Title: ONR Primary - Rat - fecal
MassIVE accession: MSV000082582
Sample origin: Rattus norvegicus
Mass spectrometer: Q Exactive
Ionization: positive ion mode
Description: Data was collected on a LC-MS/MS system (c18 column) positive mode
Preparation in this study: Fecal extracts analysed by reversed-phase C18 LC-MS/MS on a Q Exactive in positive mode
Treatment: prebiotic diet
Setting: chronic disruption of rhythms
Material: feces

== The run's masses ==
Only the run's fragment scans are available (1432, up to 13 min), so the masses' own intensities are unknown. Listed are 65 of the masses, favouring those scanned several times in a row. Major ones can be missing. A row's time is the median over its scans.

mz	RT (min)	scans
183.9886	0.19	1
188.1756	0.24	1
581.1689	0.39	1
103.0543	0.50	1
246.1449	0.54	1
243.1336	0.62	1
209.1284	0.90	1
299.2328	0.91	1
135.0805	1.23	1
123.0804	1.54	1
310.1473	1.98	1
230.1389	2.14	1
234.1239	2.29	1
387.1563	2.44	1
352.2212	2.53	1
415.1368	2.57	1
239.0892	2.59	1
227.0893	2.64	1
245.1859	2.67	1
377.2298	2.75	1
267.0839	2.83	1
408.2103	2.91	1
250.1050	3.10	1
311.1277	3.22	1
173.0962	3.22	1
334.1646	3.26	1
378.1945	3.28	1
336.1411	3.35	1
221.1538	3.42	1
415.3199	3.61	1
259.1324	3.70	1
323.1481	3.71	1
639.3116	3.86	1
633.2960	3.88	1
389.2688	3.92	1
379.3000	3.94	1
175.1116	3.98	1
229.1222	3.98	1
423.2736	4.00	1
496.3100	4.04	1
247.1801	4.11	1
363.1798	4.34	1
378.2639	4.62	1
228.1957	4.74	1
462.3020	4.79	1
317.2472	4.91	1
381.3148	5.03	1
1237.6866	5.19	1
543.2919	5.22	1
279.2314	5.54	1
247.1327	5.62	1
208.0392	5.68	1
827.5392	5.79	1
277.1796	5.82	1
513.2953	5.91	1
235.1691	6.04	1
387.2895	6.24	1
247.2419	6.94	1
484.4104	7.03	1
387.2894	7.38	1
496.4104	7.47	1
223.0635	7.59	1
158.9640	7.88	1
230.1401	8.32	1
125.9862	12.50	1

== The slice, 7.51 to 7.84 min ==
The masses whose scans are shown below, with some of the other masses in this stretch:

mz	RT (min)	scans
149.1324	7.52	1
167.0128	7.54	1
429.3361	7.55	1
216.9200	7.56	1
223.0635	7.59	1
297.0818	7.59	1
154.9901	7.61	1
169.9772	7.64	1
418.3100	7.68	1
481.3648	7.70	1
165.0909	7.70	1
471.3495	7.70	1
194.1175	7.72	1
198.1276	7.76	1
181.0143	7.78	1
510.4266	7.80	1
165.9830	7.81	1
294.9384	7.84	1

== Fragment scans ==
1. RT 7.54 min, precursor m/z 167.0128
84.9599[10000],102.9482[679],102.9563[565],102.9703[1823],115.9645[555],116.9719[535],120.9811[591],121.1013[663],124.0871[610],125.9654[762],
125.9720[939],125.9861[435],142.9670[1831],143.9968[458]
Reads as inorganic or metal-containing ion.

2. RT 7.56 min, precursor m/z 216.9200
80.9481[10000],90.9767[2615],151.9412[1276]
Reads as inorganic or metal-containing ion.

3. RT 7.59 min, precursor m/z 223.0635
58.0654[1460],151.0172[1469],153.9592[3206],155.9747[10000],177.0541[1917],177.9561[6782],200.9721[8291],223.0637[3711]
Reads as inorganic or metal-containing ion.

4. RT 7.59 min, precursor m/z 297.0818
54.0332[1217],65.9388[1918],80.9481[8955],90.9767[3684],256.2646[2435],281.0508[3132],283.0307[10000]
Reads as metal adduct ion. This scan alone may not settle the call.

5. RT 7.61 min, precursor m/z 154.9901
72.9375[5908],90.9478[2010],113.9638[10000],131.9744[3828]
Reads as inorganic or metal-containing ion.

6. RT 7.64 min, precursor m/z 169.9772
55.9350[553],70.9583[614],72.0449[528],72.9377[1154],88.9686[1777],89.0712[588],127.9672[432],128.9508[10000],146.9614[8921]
Reads as inorganic or metal-containing ion.

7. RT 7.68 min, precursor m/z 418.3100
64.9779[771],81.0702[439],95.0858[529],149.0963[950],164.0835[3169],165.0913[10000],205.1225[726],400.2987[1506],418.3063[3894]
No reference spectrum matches. Formula: undetermined. Small ions: 149.0963 C10H13O+, 95.0858 C7H11+.

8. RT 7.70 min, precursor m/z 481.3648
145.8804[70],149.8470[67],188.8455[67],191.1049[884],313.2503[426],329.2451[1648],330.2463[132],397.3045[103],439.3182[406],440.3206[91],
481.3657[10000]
Assigned product ions: 329.2451 C20H34NaO2+, 313.2503 C20H34NaO+, 191.1049 C10H16NaO2+. Ion formula probably C30H50NaO3+.

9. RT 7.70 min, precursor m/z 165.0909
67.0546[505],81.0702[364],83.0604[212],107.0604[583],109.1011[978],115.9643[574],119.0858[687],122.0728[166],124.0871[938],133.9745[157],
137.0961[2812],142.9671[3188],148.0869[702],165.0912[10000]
Assigned product ions: 137.0961 C9H13O+, 119.0858 C9H11+, 109.1011 C8H13+, 81.0702 C6H9+, 67.0546 C5H7+. Likely formula C10H12O2 ([M+H]+, ion C10H13O2+).

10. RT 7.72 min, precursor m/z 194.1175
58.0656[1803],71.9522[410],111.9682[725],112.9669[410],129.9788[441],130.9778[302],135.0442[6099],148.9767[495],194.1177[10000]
Assigned ions: 135.0442 C8H7O2+, 58.0656 C3H8N+. Likely formula C11H16NO2 ([M]+, ion C11H16NO2+).
Ranked candidates for C11H16NO2 [M]+:
  0.53 (4-carboxyphenyl)methyl-trimethylazanium, C[N+](C)(C)Cc1ccc(C(=O)O)cc1
  0.47 none of these

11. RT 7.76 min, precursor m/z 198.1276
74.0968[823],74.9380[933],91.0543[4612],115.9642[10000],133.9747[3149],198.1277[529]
Ion formula C14H16N+; adduct and structure open. Some main peaks are unassigned, so the spectrum may be mixed.

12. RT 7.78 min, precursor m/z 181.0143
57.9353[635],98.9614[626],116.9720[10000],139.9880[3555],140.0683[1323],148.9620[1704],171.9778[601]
Reads as inorganic or metal-containing ion.

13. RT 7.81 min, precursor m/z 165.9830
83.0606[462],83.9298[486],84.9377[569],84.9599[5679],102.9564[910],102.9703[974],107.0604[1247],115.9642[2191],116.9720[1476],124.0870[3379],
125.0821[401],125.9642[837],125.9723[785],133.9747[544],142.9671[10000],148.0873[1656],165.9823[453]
Reads as inorganic or metal-containing ion.

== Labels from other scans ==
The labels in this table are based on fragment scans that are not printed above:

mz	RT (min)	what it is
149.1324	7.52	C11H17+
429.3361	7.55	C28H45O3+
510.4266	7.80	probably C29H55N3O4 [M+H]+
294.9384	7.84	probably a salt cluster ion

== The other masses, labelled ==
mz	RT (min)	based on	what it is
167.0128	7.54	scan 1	probably an inorganic or metal-containing ion
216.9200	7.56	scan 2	probably an inorganic or metal-containing ion
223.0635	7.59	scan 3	probably an inorganic or metal-containing ion
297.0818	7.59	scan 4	probably a metal adduct ion
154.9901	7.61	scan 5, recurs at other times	probably an inorganic or metal-containing ion (perhaps background, or a peak's tail)
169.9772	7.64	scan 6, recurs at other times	probably an inorganic or metal-containing ion (perhaps background, or a peak's tail)
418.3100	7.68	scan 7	unknown
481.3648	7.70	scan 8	tentatively C30H50NaO3+
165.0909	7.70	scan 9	probably C10H12O2 [M+H]+
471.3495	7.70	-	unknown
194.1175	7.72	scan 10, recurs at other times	probably C11H16NO2 [M]+ (perhaps background, or a peak's tail)
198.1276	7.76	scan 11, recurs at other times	probably C14H16N+ (the spectrum may be mixed) (perhaps background, or a peak's tail)
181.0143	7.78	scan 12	probably an inorganic or metal-containing ion
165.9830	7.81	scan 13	probably an inorganic or metal-containing ion